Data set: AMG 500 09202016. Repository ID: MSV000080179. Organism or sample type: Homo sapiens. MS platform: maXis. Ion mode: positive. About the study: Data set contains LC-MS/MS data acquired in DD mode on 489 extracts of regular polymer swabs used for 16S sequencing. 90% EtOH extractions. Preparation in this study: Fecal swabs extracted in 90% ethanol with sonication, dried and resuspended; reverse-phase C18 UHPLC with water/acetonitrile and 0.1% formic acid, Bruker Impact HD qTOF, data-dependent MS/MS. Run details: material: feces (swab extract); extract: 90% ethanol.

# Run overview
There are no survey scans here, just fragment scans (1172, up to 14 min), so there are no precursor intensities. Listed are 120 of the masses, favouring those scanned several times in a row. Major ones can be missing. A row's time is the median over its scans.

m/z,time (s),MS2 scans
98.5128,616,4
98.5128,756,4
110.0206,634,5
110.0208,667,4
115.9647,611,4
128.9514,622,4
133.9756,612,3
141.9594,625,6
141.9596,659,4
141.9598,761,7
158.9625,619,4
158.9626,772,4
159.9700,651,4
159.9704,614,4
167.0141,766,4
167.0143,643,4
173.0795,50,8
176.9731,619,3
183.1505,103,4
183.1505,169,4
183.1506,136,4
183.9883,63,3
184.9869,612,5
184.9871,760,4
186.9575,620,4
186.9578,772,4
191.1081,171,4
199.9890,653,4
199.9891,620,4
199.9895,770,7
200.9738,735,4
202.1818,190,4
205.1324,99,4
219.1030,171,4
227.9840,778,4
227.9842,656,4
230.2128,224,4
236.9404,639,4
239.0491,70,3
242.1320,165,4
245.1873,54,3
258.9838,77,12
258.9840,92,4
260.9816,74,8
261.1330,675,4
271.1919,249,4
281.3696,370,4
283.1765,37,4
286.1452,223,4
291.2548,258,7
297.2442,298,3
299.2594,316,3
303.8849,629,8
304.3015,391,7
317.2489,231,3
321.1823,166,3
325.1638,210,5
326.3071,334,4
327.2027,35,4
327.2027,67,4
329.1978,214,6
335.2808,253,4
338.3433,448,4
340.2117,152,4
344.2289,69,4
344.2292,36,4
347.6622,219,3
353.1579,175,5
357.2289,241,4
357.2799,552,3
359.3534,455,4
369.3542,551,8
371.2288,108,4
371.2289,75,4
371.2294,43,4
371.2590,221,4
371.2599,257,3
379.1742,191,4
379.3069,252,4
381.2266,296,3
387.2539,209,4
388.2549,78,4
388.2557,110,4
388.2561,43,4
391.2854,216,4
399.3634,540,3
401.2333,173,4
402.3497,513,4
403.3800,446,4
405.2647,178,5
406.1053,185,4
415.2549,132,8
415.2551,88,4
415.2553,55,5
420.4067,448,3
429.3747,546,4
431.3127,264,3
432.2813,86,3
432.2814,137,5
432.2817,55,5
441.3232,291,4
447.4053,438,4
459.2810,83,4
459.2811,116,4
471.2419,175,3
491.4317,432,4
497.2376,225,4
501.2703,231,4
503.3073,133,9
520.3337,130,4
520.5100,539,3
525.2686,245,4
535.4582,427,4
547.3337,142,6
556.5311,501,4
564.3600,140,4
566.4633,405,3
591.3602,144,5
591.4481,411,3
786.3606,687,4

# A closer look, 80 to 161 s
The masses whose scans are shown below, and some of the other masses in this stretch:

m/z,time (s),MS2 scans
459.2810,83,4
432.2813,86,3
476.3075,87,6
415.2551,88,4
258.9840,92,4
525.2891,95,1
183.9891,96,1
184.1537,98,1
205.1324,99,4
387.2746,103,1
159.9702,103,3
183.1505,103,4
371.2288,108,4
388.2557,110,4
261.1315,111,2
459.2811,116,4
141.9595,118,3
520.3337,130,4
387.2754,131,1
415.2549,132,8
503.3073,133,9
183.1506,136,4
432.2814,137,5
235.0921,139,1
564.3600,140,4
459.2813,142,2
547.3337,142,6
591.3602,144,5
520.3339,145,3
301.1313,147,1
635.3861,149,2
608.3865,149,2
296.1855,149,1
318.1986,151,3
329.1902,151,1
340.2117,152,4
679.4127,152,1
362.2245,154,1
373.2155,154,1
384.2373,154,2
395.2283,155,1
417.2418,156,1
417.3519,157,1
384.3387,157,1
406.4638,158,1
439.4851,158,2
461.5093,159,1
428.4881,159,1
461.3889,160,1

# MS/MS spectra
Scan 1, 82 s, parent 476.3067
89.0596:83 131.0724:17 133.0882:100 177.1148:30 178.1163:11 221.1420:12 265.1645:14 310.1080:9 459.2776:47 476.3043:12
Composition C20H46NO11+; not identified further. Estimated probability 0.97. Likely class: Organooxygen compounds.
Annotated peaks: 476.3043 C20H46NO11+ (precursor); 221.1420 C13H19NO2+•; 177.1148 C11H15NO+•; 89.0596 C4H9O2+

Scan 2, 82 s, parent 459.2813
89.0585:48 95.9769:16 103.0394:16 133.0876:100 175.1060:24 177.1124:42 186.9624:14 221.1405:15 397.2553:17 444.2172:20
[M+H]+ of C20H42O11, probably decaethylene glycol, OCCOCCOCCOCCOCCOCCOCCOCCOCCOCCO.

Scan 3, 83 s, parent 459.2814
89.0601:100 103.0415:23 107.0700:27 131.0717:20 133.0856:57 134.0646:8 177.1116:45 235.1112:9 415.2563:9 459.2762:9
[M+H]+ of C20H42O11; best candidate, uncertain: decaethylene glycol, OCCOCCOCCOCCOCCOCCOCCOCCOCCOCCO. Estimated probability 0.63. Likely class: Organooxygen compounds.
Candidates for C20H42O11 [M+H]+, with the chance of each: decaethylene glycol, OCCOCCOCCOCCOCCOCCOCCOCCOCCOCCO (63%); other (37%)
Annotated peaks: 415.2563 C18H39O10+; 235.1112 C17H15O+; 177.1116 C8H17O4+; 133.0856 C6H13O3+; 131.0717 C6H11O3+; 107.0700 C4H11O3+; 89.0601 C4H9O2+

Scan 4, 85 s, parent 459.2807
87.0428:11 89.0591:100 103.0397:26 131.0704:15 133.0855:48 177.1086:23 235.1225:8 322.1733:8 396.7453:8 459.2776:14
[M+H]+ of C20H42O11, probably decaethylene glycol, OCCOCCOCCOCCOCCOCCOCCOCCOCCOCCO. Estimated probability 0.82. Likely class: Organooxygen compounds.
Candidates for C20H42O11 [M+H]+, with the chance of each: decaethylene glycol, OCCOCCOCCOCCOCCOCCOCCOCCOCCOCCO (82%); other (18%)
Annotated peaks: 459.2776 C20H43O11+ (precursor); 133.0855 C6H13O3+; 131.0704 C6H11O3+; 103.0397 C4H7O3+; 89.0591 C4H9O2+

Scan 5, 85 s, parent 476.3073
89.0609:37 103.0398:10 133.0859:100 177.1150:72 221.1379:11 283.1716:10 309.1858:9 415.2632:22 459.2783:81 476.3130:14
Elutes with scan 2, and together they fit one molecule, C20H42O11, as [M+H]+ there and [M+NH4]+ here. The ion is then C20H46NO11+.
Annotated peaks: 476.3130 C20H46NO11+ (precursor); 221.1379 C10H21O5+; 177.1150 C11H15NO+•; 133.0859 C6H13O3+; 103.0398 C4H7O3+; 89.0609 C4H9O2+

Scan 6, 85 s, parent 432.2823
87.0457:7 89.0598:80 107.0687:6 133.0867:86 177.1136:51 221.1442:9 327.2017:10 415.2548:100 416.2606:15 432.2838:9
[M+NH4]+ of C18H38O10, probably Nonaethylene glycol, OCCOCCOCCOCCOCCOCCOCCOCCOCCO. Estimated probability 0.84. Likely class: Organooxygen compounds.
Candidates for C18H38O10 [M+NH4]+, with the chance of each: Nonaethylene glycol, OCCOCCOCCOCCOCCOCCOCCOCCOCCO (84%); other (16%)
Annotated peaks: 432.2838 C18H42NO10+ (precursor); 415.2548 C18H39O10+; 327.2017 C14H31O8+; 177.1136 C8H17O4+; 133.0867 C6H13O3+; 89.0598 C4H9O2+

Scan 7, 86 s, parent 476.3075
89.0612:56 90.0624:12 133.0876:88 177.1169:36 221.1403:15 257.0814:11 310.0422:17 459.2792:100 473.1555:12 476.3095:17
Comes out with scan 2, and together they fit one molecule, C20H42O11, as [M+H]+ there and [M+NH4]+ here. That would make the ion C20H46NO11+.
Annotated peaks: 476.3095 C20H46NO11+ (precursor); 459.2792 C20H43O11+; 221.1403 C10H21O5+; 177.1169 C11H15NO+•; 133.0876 C6H13O3+; 89.0612 C4H9O2+

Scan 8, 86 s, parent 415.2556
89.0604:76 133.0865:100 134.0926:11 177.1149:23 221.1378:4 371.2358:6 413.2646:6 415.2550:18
Appears at about the same time as scan 6, and the two masses fit one molecule, C18H38O10, as [M+NH4]+ there and [M+H]+ here. [M+H]+ of C18H38O10, probably Nonaethylene glycol, OCCOCCOCCOCCOCCOCCOCCOCCOCCO. A better scan would help confirm this. Estimated probability 0.77.
Candidates for C18H38O10 [M+H]+, with the chance of each: Nonaethylene glycol, OCCOCCOCCOCCOCCOCCOCCOCCOCCO (77%); COCOCOCCCOCOCCCOCOCCCOCCOCCO (4%); OCCOCCOCCOCC(COCCO)COCCOCCOCCO (3%); other (16%)
Annotated peaks: 415.2550 C18H39O10+ (precursor); 221.1378 C10H21O5+; 133.0865 C6H13O3+; 89.0604 C4H9O2+

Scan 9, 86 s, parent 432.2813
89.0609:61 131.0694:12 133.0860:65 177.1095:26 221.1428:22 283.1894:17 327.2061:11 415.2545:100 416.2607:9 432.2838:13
Composition C18H42NO10+; not identified further. Estimated probability 1.00. Likely class: Organooxygen compounds.
Annotated peaks: 432.2838 C18H42NO10+ (precursor); 415.2545 C18H39O10+; 327.2061 C17H29NO5+•; 283.1894 C16H27O4+; 221.1428 C13H19NO2+•; 133.0860 C6H13O3+; 89.0609 C4H9O2+

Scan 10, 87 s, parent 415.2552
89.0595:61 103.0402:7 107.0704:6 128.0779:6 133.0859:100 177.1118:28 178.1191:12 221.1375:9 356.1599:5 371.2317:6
Comes out with scan 6, and together they fit one molecule, C18H38O10, as [M+NH4]+ there and [M+H]+ here. Formula C18H38O10, ion [M+H]+. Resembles Nonaethylene glycol (OCCOCCOCCOCCOCCOCCOCCOCCOCCO) but not peak for peak; possibly an isomer. Compound class: Organooxygen compounds.
Annotated peaks: 371.2317 C16H35O9+; 177.1118 C8H17O4+; 133.0859 C6H13O3+; 107.0704 C4H11O3+; 89.0595 C4H9O2+

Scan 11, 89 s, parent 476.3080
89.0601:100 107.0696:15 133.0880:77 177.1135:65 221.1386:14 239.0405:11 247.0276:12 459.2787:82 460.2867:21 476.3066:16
Comes out with scan 2, and the two masses fit one molecule, C20H42O11, as [M+H]+ there and [M+NH4]+ here. So this ion is probably C20H46NO11+.
Annotated peaks: 476.3066 C20H46NO11+ (precursor); 459.2787 C20H43O11+; 239.0405 C7H11O9+; 221.1386 C10H21O5+; 177.1135 C8H17O4+; 107.0696 C4H11O3+; 89.0601 C4H9O2+

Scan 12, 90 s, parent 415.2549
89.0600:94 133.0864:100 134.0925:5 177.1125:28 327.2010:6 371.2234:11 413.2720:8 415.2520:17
Appears at about the same time as scan 6, and together they fit one molecule, C18H38O10, as [M+NH4]+ there and [M+H]+ here. [M+H]+ of C18H38O10, probably Nonaethylene glycol, OCCOCCOCCOCCOCCOCCOCCOCCOCCO. Estimated probability 0.82. Likely class: Organooxygen compounds.
Candidates for C18H38O10 [M+H]+, with the chance of each: Nonaethylene glycol, OCCOCCOCCOCCOCCOCCOCCOCCOCCO (82%); other (18%)
Annotated peaks: 415.2520 C18H39O10+ (precursor); 327.2010 C14H31O8+; 177.1125 C8H17O4+; 133.0864 C6H13O3+; 89.0600 C4H9O2+

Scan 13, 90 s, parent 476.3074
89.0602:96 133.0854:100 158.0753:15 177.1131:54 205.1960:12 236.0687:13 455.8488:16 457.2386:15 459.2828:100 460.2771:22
Appears at about the same time as scan 2, and the two masses fit one molecule, C20H42O11, as [M+H]+ there and [M+NH4]+ here. So this ion is probably C20H46NO11+.
Annotated peaks: 460.2771 C19H42NO11+; 459.2828 C20H43O11+; 205.1960 C15H25+; 177.1131 C8H17O4+; 133.0854 C6H13O3+; 89.0602 C4H9O2+

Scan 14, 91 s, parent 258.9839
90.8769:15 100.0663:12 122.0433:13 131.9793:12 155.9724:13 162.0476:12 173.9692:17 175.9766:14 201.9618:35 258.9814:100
[M+H]+ of C7H7BrN4O2; best candidate, uncertain: 8-Bromotheophylline, Cn1c(=O)c2[nH]c(Br)nc2n(C)c1=O.

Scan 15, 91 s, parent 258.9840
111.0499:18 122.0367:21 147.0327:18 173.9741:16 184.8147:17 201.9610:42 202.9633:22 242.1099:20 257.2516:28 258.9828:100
[M+H]+ of C7H7BrN4O2; best candidate, uncertain: 8-Bromotheophylline, Cn1c(=O)c2[nH]c(Br)nc2n(C)c1=O. Some main peaks are unassigned, so the spectrum may be mixed.

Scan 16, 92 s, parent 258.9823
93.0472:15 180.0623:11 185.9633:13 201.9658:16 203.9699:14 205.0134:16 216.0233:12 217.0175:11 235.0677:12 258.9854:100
Tentative composition C7H8BrN4O2+. Some main peaks are unassigned, so the spectrum may be mixed.

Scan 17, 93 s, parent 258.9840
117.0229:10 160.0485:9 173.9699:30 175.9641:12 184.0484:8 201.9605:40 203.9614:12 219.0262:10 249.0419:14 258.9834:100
[M+H]+ of C7H7BrN4O2; best candidate, uncertain: 8-Bromotheophylline, Cn1c(=O)c2[nH]c(Br)nc2n(C)c1=O.

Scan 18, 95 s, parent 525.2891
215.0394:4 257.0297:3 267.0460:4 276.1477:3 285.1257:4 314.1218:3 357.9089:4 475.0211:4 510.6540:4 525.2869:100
Tentative composition C22H46NaO12+. This ion alone may not settle the call.

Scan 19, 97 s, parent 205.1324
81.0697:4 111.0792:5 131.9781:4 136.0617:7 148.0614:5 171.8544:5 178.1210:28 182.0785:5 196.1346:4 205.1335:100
Composition C10H18N2NaO+; not identified further. A better scan would help confirm this. Estimated probability 0.92.
Annotated peaks: 205.1335 C10H18N2NaO+ (precursor); 178.1210 C9H17NNaO+; 111.0792 C5H12NaO+; 81.0697 C6H9+

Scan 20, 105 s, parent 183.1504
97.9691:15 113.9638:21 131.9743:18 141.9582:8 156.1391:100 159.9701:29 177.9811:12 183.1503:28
C10H19N2O+; most likely C10H18N2O as [M+H]+. No structure assigned. Estimated probability 0.92.
Annotated peaks: 183.1503 C10H19N2O+ (precursor); 156.1391 C9H18NO+

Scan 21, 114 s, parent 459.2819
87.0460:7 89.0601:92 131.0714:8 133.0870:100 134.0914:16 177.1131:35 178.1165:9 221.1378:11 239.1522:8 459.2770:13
Formula C20H42O11, ion [M+H]+. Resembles decaethylene glycol (OCCOCCOCCOCCOCCOCCOCCOCCOCCOCCO) but not peak for peak; possibly an isomer. Compound class: Organic oxygen compounds / Organooxygen compounds.
Annotated peaks: 459.2770 C20H43O11+ (precursor); 221.1378 C10H21O5+; 177.1131 C8H17O4+; 133.0870 C6H13O3+; 131.0714 C6H11O3+; 89.0601 C4H9O2+

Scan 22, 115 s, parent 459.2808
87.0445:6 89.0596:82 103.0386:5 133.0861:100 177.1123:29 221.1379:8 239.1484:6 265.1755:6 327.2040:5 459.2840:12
Tentative: decaethylene glycol (C20H42O11, [M+H]+), OCCOCCOCCOCCOCCOCCOCCOCCOCCOCCO, or a close isomer. Class: Organic oxygen compounds / Organooxygen compounds.
Annotated peaks: 459.2840 C20H43O11+ (precursor); 327.2040 C14H31O8+; 239.1484 C10H23O6+; 221.1379 C10H21O5+; 177.1123 C8H17O4+; 133.0861 C6H13O3+; 89.0596 C4H9O2+; 87.0445 C4H7O2+

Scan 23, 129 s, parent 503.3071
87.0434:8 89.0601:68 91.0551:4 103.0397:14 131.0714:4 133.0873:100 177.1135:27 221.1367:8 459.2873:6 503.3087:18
[M+H]+ of C22H46O12. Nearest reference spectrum undecaethylene glycol, OCCOCCOCCOCCOCCOCCOCCOCCOCCOCCOCCO; the fit is partial, so an isomer is as likely. Compound class: Organic oxygen compounds > Organooxygen compounds.
Annotated peaks: 503.3087 C22H47O12+ (precursor); 177.1135 C8H17O4+; 133.0873 C6H13O3+; 131.0714 C6H11O3+; 89.0601 C4H9O2+; 87.0434 C4H7O2+

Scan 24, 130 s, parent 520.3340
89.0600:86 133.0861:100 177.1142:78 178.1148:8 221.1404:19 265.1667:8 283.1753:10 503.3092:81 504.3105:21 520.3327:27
Appears at about the same time as scan 23, and the two masses fit one molecule, C22H46O12, as [M+H]+ there and [M+NH4]+ here. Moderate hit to undecaethylene glycol, OCCOCCOCCOCCOCCOCCOCCOCCOCCOCCOCCO; C22H46O12 as [M+NH4]+. The formula is firmer than the structure. (Organooxygen compounds).
Annotated peaks: 520.3327 C22H50NO12+ (precursor); 503.3092 C22H47O12+; 221.1404 C10H21O5+; 177.1142 C8H17O4+; 133.0861 C6H13O3+; 89.0600 C4H9O2+

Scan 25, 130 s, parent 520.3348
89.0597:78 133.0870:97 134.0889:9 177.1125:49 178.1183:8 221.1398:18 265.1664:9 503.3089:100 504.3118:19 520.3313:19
Comes out with scan 23, and together they fit one molecule, C22H46O12, as [M+H]+ there and [M+NH4]+ here. C22H46O12, [M+NH4]+: undecaethylene glycol or an isomer (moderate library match). OCCOCCOCCOCCOCCOCCOCCOCCOCCOCCOCCO. (Organooxygen compounds).
Annotated peaks: 520.3313 C22H50NO12+ (precursor); 503.3089 C22H47O12+; 221.1398 C10H21O5+; 177.1125 C8H17O4+; 133.0870 C6H13O3+; 89.0597 C4H9O2+

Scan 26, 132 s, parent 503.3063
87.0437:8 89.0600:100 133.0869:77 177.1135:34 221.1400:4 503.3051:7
undecaethylene glycol, C22H46O12, [M+H]+, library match (level 2). SMILES OCCOCCOCCOCCOCCOCCOCCOCCOCCOCCOCCO. Belongs to Organic oxygen compounds / Organooxygen compounds.
Annotated peaks: 503.3051 C22H47O12+ (precursor); 221.1400 C10H21O5+; 177.1135 C8H17O4+; 133.0869 C6H13O3+; 89.0600 C4H9O2+; 87.0437 C4H7O2+

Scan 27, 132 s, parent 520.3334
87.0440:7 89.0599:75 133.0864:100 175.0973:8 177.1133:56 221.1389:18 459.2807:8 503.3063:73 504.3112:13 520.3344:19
Elutes with scan 26, and the two masses fit one molecule, C22H46O12, as [M+H]+ there and [M+NH4]+ here. Tentative: undecaethylene glycol (C22H46O12, [M+NH4]+), O(CCOCCO)CCOCCOCCOCCOCCOCCOCCOCCOCCO, or a close isomer. (Organic oxygen compounds > Organooxygen compounds).
Annotated peaks: 520.3344 C22H50NO12+ (precursor); 503.3063 C22H47O12+; 221.1389 C10H21O5+; 177.1133 C8H17O4+; 175.0973 C8H15O4+; 133.0864 C6H13O3+; 89.0599 C4H9O2+; 87.0440 C4H7O2+

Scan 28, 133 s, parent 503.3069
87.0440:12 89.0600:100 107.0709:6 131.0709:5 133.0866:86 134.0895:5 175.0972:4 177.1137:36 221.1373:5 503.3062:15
[M+H]+, C22H46O12, OCCOCCOCCOCCOCCOCCOCCOCCOCCOCCOCCO, undecaethylene glycol [level 2] Regioisomers cannot be ruled out by MS2. Class: Organooxygen compounds.
Annotated peaks: 503.3062 C22H47O12+ (precursor); 177.1137 C8H17O4+; 175.0972 C8H15O4+; 133.0866 C6H13O3+; 131.0709 C6H11O3+; 107.0709 C4H11O3+; 89.0600 C4H9O2+; 87.0440 C4H7O2+

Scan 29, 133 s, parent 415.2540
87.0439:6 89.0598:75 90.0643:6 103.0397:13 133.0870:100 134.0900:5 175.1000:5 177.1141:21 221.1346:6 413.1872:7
[M+H]+ of C18H38O10. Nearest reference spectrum Nonaethylene glycol, OCCOCCOCCOCCOCCOCCOCCOCCOCCO; the fit is partial, so an isomer is as likely. Class: Organic oxygen compounds > Organooxygen compounds.
Annotated peaks: 221.1346 C17H17+; 177.1141 C8H17O4+; 133.0870 C6H13O3+; 89.0598 C4H9O2+; 87.0439 C4H7O2+

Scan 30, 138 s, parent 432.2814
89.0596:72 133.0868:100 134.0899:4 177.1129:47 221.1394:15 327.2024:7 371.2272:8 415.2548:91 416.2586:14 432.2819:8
Appears at about the same time as scan 29, and together they fit one molecule, C18H38O10, as [M+H]+ there and [M+NH4]+ here. [M+NH4]+ of C18H38O10, probably Nonaethylene glycol, OCCOCCOCCOCCOCCOCCOCCOCCOCCO. Estimated probability 0.86. Likely class: Organooxygen compounds.
Candidates for C18H38O10 [M+NH4]+, with the chance of each: Nonaethylene glycol, OCCOCCOCCOCCOCCOCCOCCOCCOCCO (86%); other (14%)
Annotated peaks: 432.2819 C18H42NO10+ (precursor); 415.2548 C18H39O10+; 371.2272 C16H35O9+; 327.2024 C14H31O8+; 221.1394 C10H21O5+; 177.1129 C8H17O4+; 133.0868 C6H13O3+; 89.0596 C4H9O2+

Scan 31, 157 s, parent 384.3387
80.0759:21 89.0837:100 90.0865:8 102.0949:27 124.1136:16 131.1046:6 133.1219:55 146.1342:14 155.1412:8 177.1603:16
Low-mass fragments fit 133.1219 C7H17O2+, 124.1136 C8H14N+.

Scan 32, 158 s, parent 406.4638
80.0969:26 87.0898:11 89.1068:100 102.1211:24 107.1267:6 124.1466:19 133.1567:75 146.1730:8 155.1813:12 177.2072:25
Low-mass fragments fit 155.1813 C11H23+, 89.1068 C4H13N2+.

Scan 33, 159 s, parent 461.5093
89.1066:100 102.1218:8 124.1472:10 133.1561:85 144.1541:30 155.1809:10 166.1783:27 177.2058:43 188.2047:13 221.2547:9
Low-mass fragments fit 155.1809 C11H23+, 89.1066 C4H13N2+.

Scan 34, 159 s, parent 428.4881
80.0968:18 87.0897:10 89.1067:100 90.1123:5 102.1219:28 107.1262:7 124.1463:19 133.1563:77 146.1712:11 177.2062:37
Low-mass fragments fit 89.1067 C4H13N2+.

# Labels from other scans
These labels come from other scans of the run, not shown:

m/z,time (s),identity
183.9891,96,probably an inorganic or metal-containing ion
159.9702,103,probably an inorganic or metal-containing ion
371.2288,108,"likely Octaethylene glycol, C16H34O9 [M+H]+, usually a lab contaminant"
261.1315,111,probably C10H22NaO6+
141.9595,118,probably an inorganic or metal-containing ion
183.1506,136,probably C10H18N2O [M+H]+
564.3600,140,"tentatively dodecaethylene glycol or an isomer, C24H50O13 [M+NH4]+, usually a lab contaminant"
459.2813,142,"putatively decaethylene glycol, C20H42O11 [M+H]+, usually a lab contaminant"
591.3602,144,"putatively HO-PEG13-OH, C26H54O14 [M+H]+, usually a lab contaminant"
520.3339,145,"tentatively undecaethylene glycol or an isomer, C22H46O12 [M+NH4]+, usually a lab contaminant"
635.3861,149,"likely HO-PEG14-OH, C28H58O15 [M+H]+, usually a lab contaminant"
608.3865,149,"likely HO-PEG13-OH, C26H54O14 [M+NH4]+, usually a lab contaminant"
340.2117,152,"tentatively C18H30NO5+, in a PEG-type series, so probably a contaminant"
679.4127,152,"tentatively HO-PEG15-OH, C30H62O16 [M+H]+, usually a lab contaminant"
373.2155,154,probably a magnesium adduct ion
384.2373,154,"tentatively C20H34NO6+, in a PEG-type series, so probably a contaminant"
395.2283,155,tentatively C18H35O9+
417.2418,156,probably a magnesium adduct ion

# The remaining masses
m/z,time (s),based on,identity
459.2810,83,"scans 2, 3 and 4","likely decaethylene glycol, C20H42O11 [M+H]+, usually a lab contaminant"
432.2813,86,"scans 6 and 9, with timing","probably [M+NH4]+ of the molecule that gives 415.2551 (likely Nonaethylene glycol), usually a lab contaminant"
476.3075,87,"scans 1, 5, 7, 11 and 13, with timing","probably [M+NH4]+ of the molecule that gives 459.2810 (likely decaethylene glycol), usually a lab contaminant"
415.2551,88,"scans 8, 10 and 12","likely Nonaethylene glycol, C18H38O10 [M+H]+, usually a lab contaminant"
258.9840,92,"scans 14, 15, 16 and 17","tentatively 8-Bromotheophylline, C7H7BrN4O2 [M+H]+"
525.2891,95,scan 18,tentatively C22H46NaO12+
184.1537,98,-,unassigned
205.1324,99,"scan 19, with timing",probably [M+Na]+ of the molecule that gives 183.1505 (C10H18N2O)
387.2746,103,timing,probably [2M+Na]+ of the molecule that gives 183.1505 (C10H18N2O)
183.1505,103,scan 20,probably C10H18N2O [M+H]+
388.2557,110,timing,"probably [M+NH4]+ of the molecule that gives 371.2288 (likely Octaethylene glycol), usually a lab contaminant"
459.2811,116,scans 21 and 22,"tentatively decaethylene glycol or an isomer, C20H42O11 [M+H]+, usually a lab contaminant"
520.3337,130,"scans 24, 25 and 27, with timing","probably [M+NH4]+ of the molecule that gives 503.3073 (putatively undecaethylene glycol), usually a lab contaminant"
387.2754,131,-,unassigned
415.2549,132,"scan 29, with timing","probably [M+H]+ of the molecule that gives 432.2814 (likely Nonaethylene glycol), usually a lab contaminant"
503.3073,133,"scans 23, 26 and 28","putatively undecaethylene glycol, C22H46O12 [M+H]+, usually a lab contaminant"
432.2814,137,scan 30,"likely Nonaethylene glycol, C18H38O10 [M+NH4]+, usually a lab contaminant"
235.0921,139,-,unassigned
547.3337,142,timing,"probably [M+H]+ of the molecule that gives 564.3600 (tentatively dodecaethylene glycol or an isomer), usually a lab contaminant"
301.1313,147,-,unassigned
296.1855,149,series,"probably a PEG-type polymer or detergent, in a series with steps of C2H4O"
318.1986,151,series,"probably a PEG-type polymer or detergent, in a series with steps of C2H4O"
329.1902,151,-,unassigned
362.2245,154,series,"probably a PEG-type polymer or detergent, in a series with steps of C2H4O"
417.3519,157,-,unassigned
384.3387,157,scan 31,unassigned
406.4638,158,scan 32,unassigned
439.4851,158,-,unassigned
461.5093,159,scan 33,unassigned
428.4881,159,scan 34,unassigned
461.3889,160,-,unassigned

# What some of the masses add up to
- At 83 s, 2 masses probably come from one molecule, likely decaethylene glycol (C20H42O11), usually a lab contaminant: 459.2810 [M+H]+ and 476.3075 [M+NH4]+.
- At 88 s, 2 masses probably come from one molecule, likely Nonaethylene glycol (C18H38O10), usually a lab contaminant: 415.2551 [M+H]+ and 432.2813 [M+NH4]+.
- At 103 s, 3 masses probably come from one molecule, C10H18N2O: 183.1505 [M+H]+, 205.1324 [M+Na]+ and 387.2746 [2M+Na]+.
- At 108 s, 2 masses probably come from one molecule, likely Octaethylene glycol (C16H34O9), usually a lab contaminant: 371.2288 [M+H]+ and 388.2557 [M+NH4]+.
- At 133 s, 2 masses probably come from one molecule, putatively undecaethylene glycol (C22H46O12), usually a lab contaminant: 503.3073 [M+H]+ and 520.3337 [M+NH4]+.
- At 137 s, 2 masses probably come from one molecule, likely Nonaethylene glycol (C18H38O10), usually a lab contaminant: 432.2814 [M+NH4]+ and 415.2549 [M+H]+.
- At 140 s, 2 masses probably come from one molecule, tentatively dodecaethylene glycol or an isomer (C24H50O13), usually a lab contaminant: 564.3600 [M+NH4]+ and 547.3337 [M+H]+.